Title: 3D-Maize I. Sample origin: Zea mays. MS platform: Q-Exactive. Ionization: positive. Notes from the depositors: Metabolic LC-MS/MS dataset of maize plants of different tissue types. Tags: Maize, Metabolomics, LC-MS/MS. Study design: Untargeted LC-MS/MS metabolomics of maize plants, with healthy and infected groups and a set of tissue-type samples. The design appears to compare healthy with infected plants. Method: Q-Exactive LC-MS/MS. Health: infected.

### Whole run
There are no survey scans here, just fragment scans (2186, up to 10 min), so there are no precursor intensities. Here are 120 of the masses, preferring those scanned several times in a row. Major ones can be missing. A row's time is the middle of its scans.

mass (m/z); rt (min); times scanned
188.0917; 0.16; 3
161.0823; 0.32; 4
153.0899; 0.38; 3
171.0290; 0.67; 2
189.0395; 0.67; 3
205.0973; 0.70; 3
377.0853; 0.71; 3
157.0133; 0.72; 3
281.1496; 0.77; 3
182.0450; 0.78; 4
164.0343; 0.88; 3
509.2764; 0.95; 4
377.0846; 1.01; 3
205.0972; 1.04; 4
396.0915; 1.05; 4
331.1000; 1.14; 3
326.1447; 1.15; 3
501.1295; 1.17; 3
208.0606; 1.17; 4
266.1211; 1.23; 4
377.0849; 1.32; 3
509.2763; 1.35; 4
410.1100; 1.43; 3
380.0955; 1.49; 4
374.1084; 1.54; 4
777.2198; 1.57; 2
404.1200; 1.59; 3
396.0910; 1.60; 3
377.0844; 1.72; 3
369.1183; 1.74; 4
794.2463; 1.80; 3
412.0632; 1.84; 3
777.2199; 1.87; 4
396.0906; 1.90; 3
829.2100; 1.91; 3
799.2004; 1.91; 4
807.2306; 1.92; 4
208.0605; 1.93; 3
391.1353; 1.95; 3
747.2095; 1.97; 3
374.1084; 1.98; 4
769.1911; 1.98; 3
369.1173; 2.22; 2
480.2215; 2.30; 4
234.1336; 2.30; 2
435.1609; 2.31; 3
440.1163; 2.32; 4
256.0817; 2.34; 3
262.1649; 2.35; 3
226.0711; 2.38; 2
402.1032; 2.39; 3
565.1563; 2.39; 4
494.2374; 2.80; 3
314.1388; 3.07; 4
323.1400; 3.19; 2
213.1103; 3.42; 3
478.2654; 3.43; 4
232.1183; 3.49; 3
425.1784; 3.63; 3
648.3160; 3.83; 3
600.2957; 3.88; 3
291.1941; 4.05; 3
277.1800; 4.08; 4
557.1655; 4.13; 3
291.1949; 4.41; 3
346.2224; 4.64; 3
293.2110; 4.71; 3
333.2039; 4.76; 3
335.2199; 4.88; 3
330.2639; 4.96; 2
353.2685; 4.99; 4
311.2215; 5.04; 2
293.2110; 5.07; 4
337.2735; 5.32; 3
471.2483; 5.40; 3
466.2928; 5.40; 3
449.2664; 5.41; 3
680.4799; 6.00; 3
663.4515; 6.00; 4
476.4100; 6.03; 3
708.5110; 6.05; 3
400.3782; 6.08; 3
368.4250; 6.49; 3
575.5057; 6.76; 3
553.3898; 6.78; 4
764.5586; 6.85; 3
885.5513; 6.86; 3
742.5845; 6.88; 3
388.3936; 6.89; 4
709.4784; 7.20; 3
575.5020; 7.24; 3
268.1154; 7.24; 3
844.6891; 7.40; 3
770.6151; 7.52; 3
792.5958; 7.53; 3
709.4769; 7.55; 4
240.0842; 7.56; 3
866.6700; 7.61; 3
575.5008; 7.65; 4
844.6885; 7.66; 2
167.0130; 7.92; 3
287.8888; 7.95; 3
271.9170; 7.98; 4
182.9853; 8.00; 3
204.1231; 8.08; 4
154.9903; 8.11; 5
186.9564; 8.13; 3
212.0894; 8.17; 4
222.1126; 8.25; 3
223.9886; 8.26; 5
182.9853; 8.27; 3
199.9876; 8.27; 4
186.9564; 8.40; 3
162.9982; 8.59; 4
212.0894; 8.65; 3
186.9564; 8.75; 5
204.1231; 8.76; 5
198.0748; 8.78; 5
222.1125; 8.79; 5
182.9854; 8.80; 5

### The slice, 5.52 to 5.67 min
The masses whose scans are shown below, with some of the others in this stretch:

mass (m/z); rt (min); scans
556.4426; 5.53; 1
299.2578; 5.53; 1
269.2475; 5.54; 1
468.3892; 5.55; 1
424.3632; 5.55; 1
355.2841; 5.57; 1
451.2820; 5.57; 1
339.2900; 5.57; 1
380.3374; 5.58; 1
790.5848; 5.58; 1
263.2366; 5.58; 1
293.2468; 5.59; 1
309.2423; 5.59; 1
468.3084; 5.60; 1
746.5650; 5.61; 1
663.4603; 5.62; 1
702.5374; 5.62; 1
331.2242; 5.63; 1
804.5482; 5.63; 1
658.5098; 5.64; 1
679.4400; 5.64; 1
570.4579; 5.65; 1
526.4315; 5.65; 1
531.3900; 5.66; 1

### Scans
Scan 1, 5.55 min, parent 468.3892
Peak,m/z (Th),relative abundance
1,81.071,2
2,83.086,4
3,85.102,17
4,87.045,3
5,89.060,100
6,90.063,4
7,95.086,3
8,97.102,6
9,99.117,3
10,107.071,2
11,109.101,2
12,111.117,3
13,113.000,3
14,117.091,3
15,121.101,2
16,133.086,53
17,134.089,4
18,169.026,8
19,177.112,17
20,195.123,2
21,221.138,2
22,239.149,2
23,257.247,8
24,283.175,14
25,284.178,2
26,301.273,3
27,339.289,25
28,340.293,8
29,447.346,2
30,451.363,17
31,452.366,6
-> Likely formula C24H50O7 ([M+NH4]+, ion C24H54NO7+). (p = 0.79).
Peak assignments: m/z 85.102 C6H13+ | m/z 97.102 C7H13+ | m/z 257.247 C16H33O2+ | m/z 283.175 C12H27O7+ (loss of C12H27N) | m/z 339.289 C21H39O3+ | m/z 451.363 C24H51O7+ (loss of NH3)
Possible structures for C24H50O7 [M+NH4]+ (probability): 0.38 Hexaethylene glycol monododecyl ether, CCCCCCCCCCCCOCCOCCOCCOCCOCCOCCO | 0.05 CCCCCCCCCCC(C)OCCOCCOCCOCCOCCOCCO (in silico) | 0.57 not listed

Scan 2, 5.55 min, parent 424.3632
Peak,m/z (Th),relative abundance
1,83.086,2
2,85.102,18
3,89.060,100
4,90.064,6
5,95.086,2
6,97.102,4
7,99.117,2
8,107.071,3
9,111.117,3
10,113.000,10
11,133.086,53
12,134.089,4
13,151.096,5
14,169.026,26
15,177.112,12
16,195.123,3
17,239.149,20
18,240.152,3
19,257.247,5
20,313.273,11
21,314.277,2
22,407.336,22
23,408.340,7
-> [M+NH4]+ of C22H46O6; probably Laureth-5, CCCCCCCCCCCCOCCOCCOCCOCCOCCO or a near isomer. (p = 0.80). Likely class: Organooxygen compounds.
Peak assignments: m/z 85.102 C6H13+ | m/z 97.102 C7H13+ | m/z 151.096 C6H15O4+ | m/z 239.149 C10H23O6+ (loss of C12H27N) | m/z 313.273 C19H37O3+ | m/z 407.336 C22H47O6+ (loss of NH3)

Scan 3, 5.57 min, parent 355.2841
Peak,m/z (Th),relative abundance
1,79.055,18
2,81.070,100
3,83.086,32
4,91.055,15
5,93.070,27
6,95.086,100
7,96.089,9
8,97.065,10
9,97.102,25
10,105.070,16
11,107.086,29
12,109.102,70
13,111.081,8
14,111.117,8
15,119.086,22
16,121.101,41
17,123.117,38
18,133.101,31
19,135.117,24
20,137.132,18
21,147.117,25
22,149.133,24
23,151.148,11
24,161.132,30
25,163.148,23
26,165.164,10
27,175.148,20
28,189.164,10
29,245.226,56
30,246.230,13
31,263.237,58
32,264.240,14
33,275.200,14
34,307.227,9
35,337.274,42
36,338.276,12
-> Likely formula C21H38O4 ([M+H]+, ion C21H39O4+). (p = 0.95).
Peak assignments: m/z 79.055 C6H7+ | m/z 81.070 C6H9+ | m/z 83.086 C6H11+ | m/z 91.055 C7H7+ | m/z 93.070 C7H9+ | m/z 95.086 C7H11+ | m/z 97.065 C6H9O+ | m/z 97.102 C7H13+ | m/z 105.070 C8H9+ | m/z 107.086 C8H11+ | m/z 109.102 C8H13+ | m/z 111.081 C7H11O+ | m/z 111.117 C8H15+ | m/z 119.086 C9H11+ | m/z 121.101 C9H13+ | m/z 123.117 C9H15+ | m/z 133.101 C10H13+ | m/z 135.117 C10H15+ | m/z 137.132 C10H17+ | m/z 147.117 C11H15+ | m/z 149.133 C11H17+ | m/z 151.148 C11H19+ | m/z 161.132 C12H17+ | m/z 163.148 C12H19+ (loss of C9H20O4) | m/z 165.164 C12H21+ (loss of C9H18O4) | m/z 175.148 C13H19+ | m/z 189.164 C14H21+ | m/z 245.226 C18H29+ | m/z 263.237 C18H31O+ (loss of C3H8O3) | m/z 275.200 C18H27O2+ | m/z 307.227 C19H31O3+ | m/z 337.274 C21H37O3+ (loss of H2O)

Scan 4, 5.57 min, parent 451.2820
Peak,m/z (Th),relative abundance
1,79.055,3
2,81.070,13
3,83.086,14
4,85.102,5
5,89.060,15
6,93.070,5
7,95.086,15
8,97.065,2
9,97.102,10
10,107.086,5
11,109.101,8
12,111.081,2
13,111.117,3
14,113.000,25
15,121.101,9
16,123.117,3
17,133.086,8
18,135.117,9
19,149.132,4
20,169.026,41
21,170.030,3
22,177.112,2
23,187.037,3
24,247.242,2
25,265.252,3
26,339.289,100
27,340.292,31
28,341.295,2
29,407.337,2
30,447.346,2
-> Tentatively CCCCCCCCC=CCCCCCCCC(=O)OCC(O)COP(=O)(O)OC or a related isomer (C22H43O7P, [M+H]+). (p = 0.63).
Peak assignments: m/z 81.070 C6H9+ | m/z 83.086 C6H11+ | m/z 85.102 C6H13+ | m/z 89.060 C4H9O2+ | m/z 93.070 C7H9+ | m/z 95.086 C7H11+ | m/z 97.102 C7H13+ | m/z 107.086 C8H11+ | m/z 109.101 C8H13+ | m/z 113.000 CH6O4P+ | m/z 121.101 C9H13+ | m/z 133.086 C6H13O3+ | m/z 135.117 C10H15+ | m/z 149.132 C11H17+ | m/z 169.026 C4H10O5P+ | m/z 339.289 C21H39O3+ (loss of CH5O4P)

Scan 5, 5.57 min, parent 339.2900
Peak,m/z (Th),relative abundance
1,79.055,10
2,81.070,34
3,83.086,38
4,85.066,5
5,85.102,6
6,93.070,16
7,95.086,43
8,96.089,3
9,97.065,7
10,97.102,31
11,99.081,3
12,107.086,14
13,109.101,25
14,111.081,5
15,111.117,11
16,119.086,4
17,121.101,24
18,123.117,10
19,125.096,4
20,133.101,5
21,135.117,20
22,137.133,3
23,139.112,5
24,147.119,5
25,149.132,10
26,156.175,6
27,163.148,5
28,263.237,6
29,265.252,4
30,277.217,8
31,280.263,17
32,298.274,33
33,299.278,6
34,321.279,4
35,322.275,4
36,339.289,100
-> The ion is C21H39O3+. (p = 1.00).
Peak assignments: m/z 79.055 C6H7+ | m/z 81.070 C6H9+ | m/z 83.086 C6H11+ | m/z 85.066 C5H9O+ | m/z 85.102 C6H13+ | m/z 93.070 C7H9+ | m/z 95.086 C7H11+ | m/z 97.065 C6H9O+ | m/z 97.102 C7H13+ | m/z 99.081 C6H11O+ | m/z 107.086 C8H11+ | m/z 109.101 C8H13+ | m/z 111.081 C7H11O+ | m/z 111.117 C8H15+ | m/z 119.086 C9H11+ | m/z 121.101 C9H13+ | m/z 123.117 C9H15+ | m/z 125.096 C8H13O+ | m/z 133.101 C10H13+ | m/z 135.117 C10H15+ | m/z 137.133 C10H17+ | m/z 139.112 C9H15O+ | m/z 149.132 C11H17+ (loss of C10H22O3) | m/z 163.148 C12H19+ (loss of C9H20O3) | m/z 263.237 C18H31O+ (loss of C3H8O2) | m/z 265.252 C18H33O+ (loss of C3H6O2) | m/z 277.217 C18H29O2+ | m/z 321.279 C21H37O2+ (loss of H2O) | m/z 339.289 C21H39O3+ (precursor)

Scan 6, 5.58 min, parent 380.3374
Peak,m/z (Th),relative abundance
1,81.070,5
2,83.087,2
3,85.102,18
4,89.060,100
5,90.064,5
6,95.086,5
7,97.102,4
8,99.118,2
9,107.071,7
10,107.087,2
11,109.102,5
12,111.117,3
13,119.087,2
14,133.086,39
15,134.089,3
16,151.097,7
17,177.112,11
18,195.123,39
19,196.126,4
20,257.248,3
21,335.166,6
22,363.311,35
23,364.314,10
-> [M+NH4]+ of C20H42O5; probably 3,6,9,12-Tetraoxatetracosan-1-ol, CCCCCCCCCCCCOCCOCCOCCOCCO or a near isomer. (p = 0.81).
Peak assignments: m/z 81.070 C6H9+ | m/z 85.102 C6H13+ | m/z 95.086 C7H11+ | m/z 107.071 C4H11O3+ | m/z 109.102 C8H13+ | m/z 151.097 C6H15O4+ | m/z 195.123 C8H19O5+ (loss of C12H27N) | m/z 363.311 C20H43O5+ (loss of NH3)

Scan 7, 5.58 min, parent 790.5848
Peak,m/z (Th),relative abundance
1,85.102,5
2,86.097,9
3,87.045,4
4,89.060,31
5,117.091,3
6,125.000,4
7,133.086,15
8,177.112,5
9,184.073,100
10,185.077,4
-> By mass alone: 133.086 C6H13O3+, 89.060 C4H9O2+, 86.097 C5H12N+.

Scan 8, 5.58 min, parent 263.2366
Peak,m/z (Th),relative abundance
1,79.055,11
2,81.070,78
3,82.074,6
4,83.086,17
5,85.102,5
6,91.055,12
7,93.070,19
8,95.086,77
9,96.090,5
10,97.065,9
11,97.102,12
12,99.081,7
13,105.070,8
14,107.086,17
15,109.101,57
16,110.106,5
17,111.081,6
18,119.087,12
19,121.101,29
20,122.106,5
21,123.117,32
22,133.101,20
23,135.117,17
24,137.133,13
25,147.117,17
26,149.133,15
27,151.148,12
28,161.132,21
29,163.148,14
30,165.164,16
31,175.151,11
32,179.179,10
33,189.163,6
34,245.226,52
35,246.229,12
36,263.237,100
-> The ion is C18H31O+. (p = 1.00).
Peak assignments: m/z 79.055 C6H7+ (loss of C12H24O) | m/z 81.070 C6H9+ (loss of C12H22O) | m/z 83.086 C6H11+ (loss of C12H20O) | m/z 91.055 C7H7+ (loss of C11H24O) | m/z 93.070 C7H9+ (loss of C11H22O) | m/z 95.086 C7H11+ (loss of C11H20O) | m/z 97.065 C6H9O+ (loss of C12H22) | m/z 97.102 C7H13+ (loss of C11H18O) | m/z 99.081 C6H11O+ (loss of C12H20) | m/z 105.070 C8H9+ (loss of C10H22O) | m/z 107.086 C8H11+ (loss of C10H20O) | m/z 109.101 C8H13+ (loss of C10H18O) | m/z 111.081 C7H11O+ (loss of C11H20) | m/z 121.101 C9H13+ (loss of C9H18O) | m/z 123.117 C9H15+ (loss of C9H16O) | m/z 133.101 C10H13+ (loss of C8H18O) | m/z 135.117 C10H15+ (loss of C8H16O) | m/z 137.133 C10H17+ (loss of C8H14O) | m/z 147.117 C11H15+ (loss of C7H16O) | m/z 149.133 C11H17+ (loss of C7H14O) | m/z 151.148 C11H19+ (loss of C7H12O) | m/z 161.132 C12H17+ (loss of C6H14O) | m/z 163.148 C12H19+ (loss of C6H12O) | m/z 165.164 C12H21+ (loss of C6H10O) | m/z 179.179 C13H23+ (loss of C5H8O) | m/z 189.163 C14H21+ (loss of C4H10O) | m/z 245.226 C18H29+ (loss of H2O) | m/z 263.237 C18H31O+ (precursor)

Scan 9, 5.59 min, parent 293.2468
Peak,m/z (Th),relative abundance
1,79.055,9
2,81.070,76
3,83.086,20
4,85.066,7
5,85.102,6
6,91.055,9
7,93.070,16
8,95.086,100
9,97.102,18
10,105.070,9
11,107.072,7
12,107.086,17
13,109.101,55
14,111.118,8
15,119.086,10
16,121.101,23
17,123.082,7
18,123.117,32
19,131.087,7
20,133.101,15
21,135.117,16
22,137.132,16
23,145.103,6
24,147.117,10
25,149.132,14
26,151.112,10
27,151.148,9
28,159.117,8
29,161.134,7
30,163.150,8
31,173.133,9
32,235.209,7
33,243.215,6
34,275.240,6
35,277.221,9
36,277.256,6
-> A weak lead: FA 18:3 methyl ester, C19H32O2, [M+H]+. (p = 0.52).
Peak assignments: m/z 79.055 C6H7+ | m/z 81.070 C6H9+ | m/z 83.086 C6H11+ | m/z 91.055 C7H7+ | m/z 93.070 C7H9+ | m/z 95.086 C7H11+ (loss of C12H22O2) | m/z 97.102 C7H13+ (loss of C12H20O2) | m/z 105.070 C8H9+ (loss of C11H24O2) | m/z 107.086 C8H11+ (loss of C11H22O2) | m/z 109.101 C8H13+ (loss of C11H20O2) | m/z 119.086 C9H11+ (loss of C10H22O2) | m/z 121.101 C9H13+ (loss of C10H20O2) | m/z 123.117 C9H15+ (loss of C10H18O2) | m/z 133.101 C10H13+ (loss of C9H20O2) | m/z 135.117 C10H15+ (loss of C9H18O2) | m/z 137.132 C10H17+ (loss of C9H16O2) | m/z 147.117 C11H15+ (loss of C8H18O2) | m/z 149.132 C11H17+ (loss of C8H16O2) | m/z 151.112 C10H15O+ (loss of C9H18O) | m/z 151.148 C11H19+ (loss of C8H14O2) | m/z 159.117 C12H15+

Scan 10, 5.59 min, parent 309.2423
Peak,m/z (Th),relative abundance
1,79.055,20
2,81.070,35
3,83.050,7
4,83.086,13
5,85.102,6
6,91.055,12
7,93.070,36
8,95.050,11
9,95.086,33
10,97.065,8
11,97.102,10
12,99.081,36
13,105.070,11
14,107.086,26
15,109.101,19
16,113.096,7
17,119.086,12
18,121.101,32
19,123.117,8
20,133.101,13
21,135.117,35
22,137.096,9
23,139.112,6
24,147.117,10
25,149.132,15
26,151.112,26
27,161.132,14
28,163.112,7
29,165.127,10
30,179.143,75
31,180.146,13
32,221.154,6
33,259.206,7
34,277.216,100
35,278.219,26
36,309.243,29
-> A weak lead: FA 18:3;O methyl ester, C19H32O3, [M+H]+. (p = 0.63).
Peak assignments: m/z 79.055 C6H7+ | m/z 81.070 C6H9+ | m/z 83.050 C5H7O+ | m/z 83.086 C6H11+ | m/z 85.102 C6H13+ | m/z 91.055 C7H7+ | m/z 93.070 C7H9+ | m/z 95.050 C6H7O+ | m/z 95.086 C7H11+ | m/z 97.065 C6H9O+ | m/z 97.102 C7H13+ | m/z 99.081 C6H11O+ | m/z 105.070 C8H9+ | m/z 107.086 C8H11+ | m/z 109.101 C8H13+ | m/z 113.096 C7H13O+ (loss of C12H20O2) | m/z 119.086 C9H11+ (loss of C10H22O3) | m/z 121.101 C9H13+ (loss of C10H20O3) | m/z 123.117 C9H15+ (loss of C10H18O3) | m/z 133.101 C10H13+ (loss of C9H20O3) | m/z 135.117 C10H15+ (loss of C9H18O3) | m/z 137.096 C9H13O+ (loss of C10H20O2) | m/z 139.112 C9H15O+ (loss of C10H18O2) | m/z 147.117 C11H15+ (loss of C8H18O3) | m/z 149.132 C11H17+ (loss of C8H16O3) | m/z 151.112 C10H15O+ (loss of C9H18O2) | m/z 161.132 C12H17+ (loss of C7H16O3) | m/z 163.112 C11H15O+ (loss of C8H18O2) | m/z 165.127 C11H17O+ (loss of C8H16O2) | m/z 179.143 C12H19O+ (loss of C7H14O2) | m/z 221.154 C14H21O2+ (loss of C5H12O) | m/z 259.206 C18H27O+ | m/z 277.216 C18H29O2+ (loss of CH4O) | m/z 309.243 C19H33O3+ (precursor)

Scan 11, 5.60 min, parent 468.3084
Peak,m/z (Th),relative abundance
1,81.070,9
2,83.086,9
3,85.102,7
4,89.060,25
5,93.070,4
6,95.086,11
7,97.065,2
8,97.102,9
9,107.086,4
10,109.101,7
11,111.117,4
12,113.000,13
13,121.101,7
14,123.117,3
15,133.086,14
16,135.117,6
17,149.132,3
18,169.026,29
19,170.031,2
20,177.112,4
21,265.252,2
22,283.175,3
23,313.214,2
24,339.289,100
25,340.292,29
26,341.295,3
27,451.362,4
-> Elutes with scan 4, and the two masses fit one molecule, C22H43O7P, as [M+H]+ there and [M+NH4]+ here. That would make the ion C22H47NO7P+.
Peak assignments: m/z 81.070 C6H9+ | m/z 83.086 C6H11+ | m/z 85.102 C6H13+ | m/z 89.060 C4H9O2+ | m/z 95.086 C7H11+ | m/z 97.102 C7H13+ | m/z 109.101 C8H13+ | m/z 113.000 CH6O4P+ | m/z 121.101 C9H13+ | m/z 133.086 C6H13O3+ | m/z 135.117 C10H15+ | m/z 169.026 C4H10O5P+ | m/z 339.289 C21H39O3+
Possible structures for C22H43O7P [M+NH4]+ (probability): 0.49 CCCCCCCCC=CCCCCCCCC(=O)OCC(O)COP(=O)(O)OC | 0.07 CCCCCCCCC=CCCCCCCCC(=O)OC(CO)COP(=O)(O)OC | 0.44 not listed

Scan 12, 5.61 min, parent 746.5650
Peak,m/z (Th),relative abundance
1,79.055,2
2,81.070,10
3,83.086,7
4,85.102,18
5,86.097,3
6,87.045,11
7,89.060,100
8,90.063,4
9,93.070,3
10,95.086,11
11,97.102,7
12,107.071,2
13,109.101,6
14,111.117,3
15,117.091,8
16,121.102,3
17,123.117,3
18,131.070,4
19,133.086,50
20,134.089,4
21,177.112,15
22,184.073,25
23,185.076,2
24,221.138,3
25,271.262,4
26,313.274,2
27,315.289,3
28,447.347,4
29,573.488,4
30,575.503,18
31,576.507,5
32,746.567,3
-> Likely formula C37H76O13 ([M+NH4]+, ion C37H80NO13+). (p = 0.75).
Peak assignments: m/z 81.070 C6H9+ | m/z 83.086 C6H11+ | m/z 85.102 C6H13+ | m/z 87.045 C4H7O2+ | m/z 89.060 C4H9O2+ | m/z 95.086 C7H11+ | m/z 97.102 C7H13+ | m/z 109.101 C8H13+ | m/z 117.091 C6H13O2+ | m/z 133.086 C6H13O3+ | m/z 177.112 C8H17O4+ | m/z 746.567 C37H80NO13+ (precursor)
Possible structures for C37H76O13 [M+NH4]+ (probability): 0.37 CCCCCCCCCCCCCOCCOCCOCCOCCOCCOCCOCCOCCOCCOCCOCCOCCO | 0.04 CC(C)CCCCCCCCCCOCCOCCOCCOCCOCCOCCOCCOCCOCCOCCOCCOCCO | 0.59 not listed

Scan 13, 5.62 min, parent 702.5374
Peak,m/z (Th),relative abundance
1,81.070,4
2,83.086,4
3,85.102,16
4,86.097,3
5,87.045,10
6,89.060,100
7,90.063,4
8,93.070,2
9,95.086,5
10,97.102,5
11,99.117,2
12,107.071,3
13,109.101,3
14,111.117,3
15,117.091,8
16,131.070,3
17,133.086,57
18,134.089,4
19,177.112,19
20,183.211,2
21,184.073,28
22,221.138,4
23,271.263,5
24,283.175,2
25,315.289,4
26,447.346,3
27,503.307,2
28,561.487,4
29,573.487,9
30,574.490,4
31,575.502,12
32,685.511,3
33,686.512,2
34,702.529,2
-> Tentative composition C35H76NO12+. (p = 0.60).
Peak assignments: m/z 81.070 C6H9+ | m/z 83.086 C6H11+ | m/z 85.102 C6H13+ | m/z 87.045 C4H7O2+ | m/z 89.060 C4H9O2+ | m/z 95.086 C7H11+ | m/z 97.102 C7H13+ | m/z 117.091 C6H13O2+ | m/z 133.086 C6H13O3+ | m/z 177.112 C8H17O4+ | m/z 271.263 C17H35O2+
Possible structures for C35H72O12 [M+NH4]+ (probability): 0.52 CCCCCCCCCCCCCOCCOCCOCCOCCOCCOCCOCCOCCOCCOCCOCCO | 0.48 not listed

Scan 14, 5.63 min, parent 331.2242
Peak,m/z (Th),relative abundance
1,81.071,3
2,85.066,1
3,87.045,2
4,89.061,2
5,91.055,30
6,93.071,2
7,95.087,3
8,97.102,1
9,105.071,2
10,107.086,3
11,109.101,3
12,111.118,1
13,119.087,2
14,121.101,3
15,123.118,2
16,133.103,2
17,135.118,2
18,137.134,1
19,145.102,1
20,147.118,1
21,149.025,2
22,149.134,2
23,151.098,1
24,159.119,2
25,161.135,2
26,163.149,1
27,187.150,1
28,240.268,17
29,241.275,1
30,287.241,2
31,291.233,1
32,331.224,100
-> Elutes with scan 10, and the two masses fit one molecule, C19H32O3, as [M+H]+ there and [M+Na]+ here. So this ion is probably C19H32NaO3+.
Peak assignments: m/z 81.071 C6H9+ | m/z 91.055 C7H7+ | m/z 107.086 C8H11+ | m/z 109.101 C8H13+ | m/z 121.101 C9H13+ | m/z 331.224 C19H32NaO3+ (precursor)

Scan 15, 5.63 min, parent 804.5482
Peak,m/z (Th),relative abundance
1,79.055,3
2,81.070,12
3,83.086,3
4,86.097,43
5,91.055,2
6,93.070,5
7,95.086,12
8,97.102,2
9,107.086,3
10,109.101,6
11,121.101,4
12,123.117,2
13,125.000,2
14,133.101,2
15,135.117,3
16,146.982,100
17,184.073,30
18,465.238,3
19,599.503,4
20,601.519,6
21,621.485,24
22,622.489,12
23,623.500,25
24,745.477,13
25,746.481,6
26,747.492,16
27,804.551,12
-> Likely formula C44H80NO8P ([M+Na]+, ion C44H80NNaO8P+). (p = 0.91).
Peak assignments: m/z 81.070 C6H9+ | m/z 86.097 C5H12N+ | m/z 93.070 C7H9+ | m/z 95.086 C7H11+ | m/z 109.101 C8H13+ | m/z 146.982 C2H5NaO4P+ | m/z 745.477 C41H71NaO8P+ (loss of C3H9N) | m/z 747.492 C41H73NaO8P+ (loss of C3H7N) | m/z 804.551 C44H80NNaO8P+ (precursor)

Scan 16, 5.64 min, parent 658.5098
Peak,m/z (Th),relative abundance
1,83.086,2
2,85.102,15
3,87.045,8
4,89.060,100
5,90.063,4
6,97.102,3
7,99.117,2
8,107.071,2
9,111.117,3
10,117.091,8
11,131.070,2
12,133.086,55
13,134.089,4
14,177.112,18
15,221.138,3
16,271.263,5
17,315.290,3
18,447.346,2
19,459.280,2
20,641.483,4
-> Tentatively C13-Alcohol-10-ethoxylate, CCCCCCCCCCCCCOCCOCCOCCOCCOCCOCCOCCOCCOCCOCCO or a related isomer (C33H68O11, [M+NH4]+). (p = 0.52).
Peak assignments: m/z 85.102 C6H13+ | m/z 87.045 C4H7O2+ | m/z 89.060 C4H9O2+ | m/z 117.091 C6H13O2+ | m/z 133.086 C6H13O3+ | m/z 177.112 C8H17O4+ | m/z 271.263 C17H35O2+
Possible structures for C33H68O11 [M+NH4]+ (probability): 0.38 C13-Alcohol-10-ethoxylate, CCCCCCCCCCCCCOCCOCCOCCOCCOCCOCCOCCOCCOCCOCCO | 0.04 CC(C)CCCCCCCCCCOCCOCCOCCOCCOCCOCCOCCOCCOCCOCCO | 0.58 not listed

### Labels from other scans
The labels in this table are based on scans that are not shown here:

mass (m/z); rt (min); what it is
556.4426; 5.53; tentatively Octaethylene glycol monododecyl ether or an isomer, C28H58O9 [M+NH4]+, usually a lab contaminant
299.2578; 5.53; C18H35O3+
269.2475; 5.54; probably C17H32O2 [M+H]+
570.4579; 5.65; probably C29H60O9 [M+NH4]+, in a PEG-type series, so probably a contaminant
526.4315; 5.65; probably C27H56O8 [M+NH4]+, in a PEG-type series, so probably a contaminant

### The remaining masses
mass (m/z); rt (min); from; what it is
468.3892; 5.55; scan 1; probably C24H50O7 [M+NH4]+, in a PEG-type series, so probably a contaminant
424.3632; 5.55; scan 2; likely Laureth-5 or an isomer, C22H46O6 [M+NH4]+, usually a lab contaminant
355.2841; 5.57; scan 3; probably C21H38O4 [M+H]+
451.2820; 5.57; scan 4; tentatively CCCCCCCCC=CCCCCCCCC(=O)OCC(O)COP(=O)(O)OC or an isomer, C22H43O7P [M+H]+
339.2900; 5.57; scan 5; C21H39O3+
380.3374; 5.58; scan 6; likely 3,6,9,12-Tetraoxatetracosan-1-ol or an isomer, C20H42O5 [M+NH4]+, usually a lab contaminant
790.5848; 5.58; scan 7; no label
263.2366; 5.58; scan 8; C18H31O+
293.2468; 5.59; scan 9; tentatively FA 18:3 methyl ester, C19H32O2 [M+H]+
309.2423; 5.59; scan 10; tentatively FA 18:3;O methyl ester, C19H32O3 [M+H]+
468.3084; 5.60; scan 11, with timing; probably [M+NH4]+ of the molecule that gives 451.2820 (tentatively CCCCCCCCC=CCCCCCCCC(=O)OCC(O)COP(=O)(O)OC or an isomer)
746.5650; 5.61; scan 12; probably C37H76O13 [M+NH4]+
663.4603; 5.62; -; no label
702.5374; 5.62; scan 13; tentatively C35H76NO12+
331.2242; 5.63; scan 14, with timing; probably [M+Na]+ of the molecule that gives 309.2423 (tentatively FA 18:3;O methyl ester)
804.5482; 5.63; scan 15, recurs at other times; probably C44H80NO8P [M+Na]+ (perhaps background, or a peak's tail)
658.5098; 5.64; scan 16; tentatively C13-Alcohol-10-ethoxylate or an isomer, C33H68O11 [M+NH4]+, usually a lab contaminant
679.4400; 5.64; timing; probably [M+K]+ of the molecule that gives 658.5098 (tentatively C13-Alcohol-10-ethoxylate or an isomer), usually a lab contaminant
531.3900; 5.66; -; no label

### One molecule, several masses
- At 5.57 min, 2 masses probably come from one molecule, tentatively CCCCCCCCC=CCCCCCCCC(=O)OCC(O)COP(=O)(O)OC or an isomer (C22H43O7P): 451.2820 [M+H]+ and 468.3084 [M+NH4]+.
- At 5.59 min, 2 masses probably come from one molecule, tentatively FA 18:3;O methyl ester (C19H32O3): 309.2423 [M+H]+ and 331.2242 [M+Na]+.
- At 5.64 min, 2 masses probably come from one molecule, tentatively C13-Alcohol-10-ethoxylate or an isomer (C33H68O11), usually a lab contaminant: 658.5098 [M+NH4]+ and 679.4400 [M+K]+.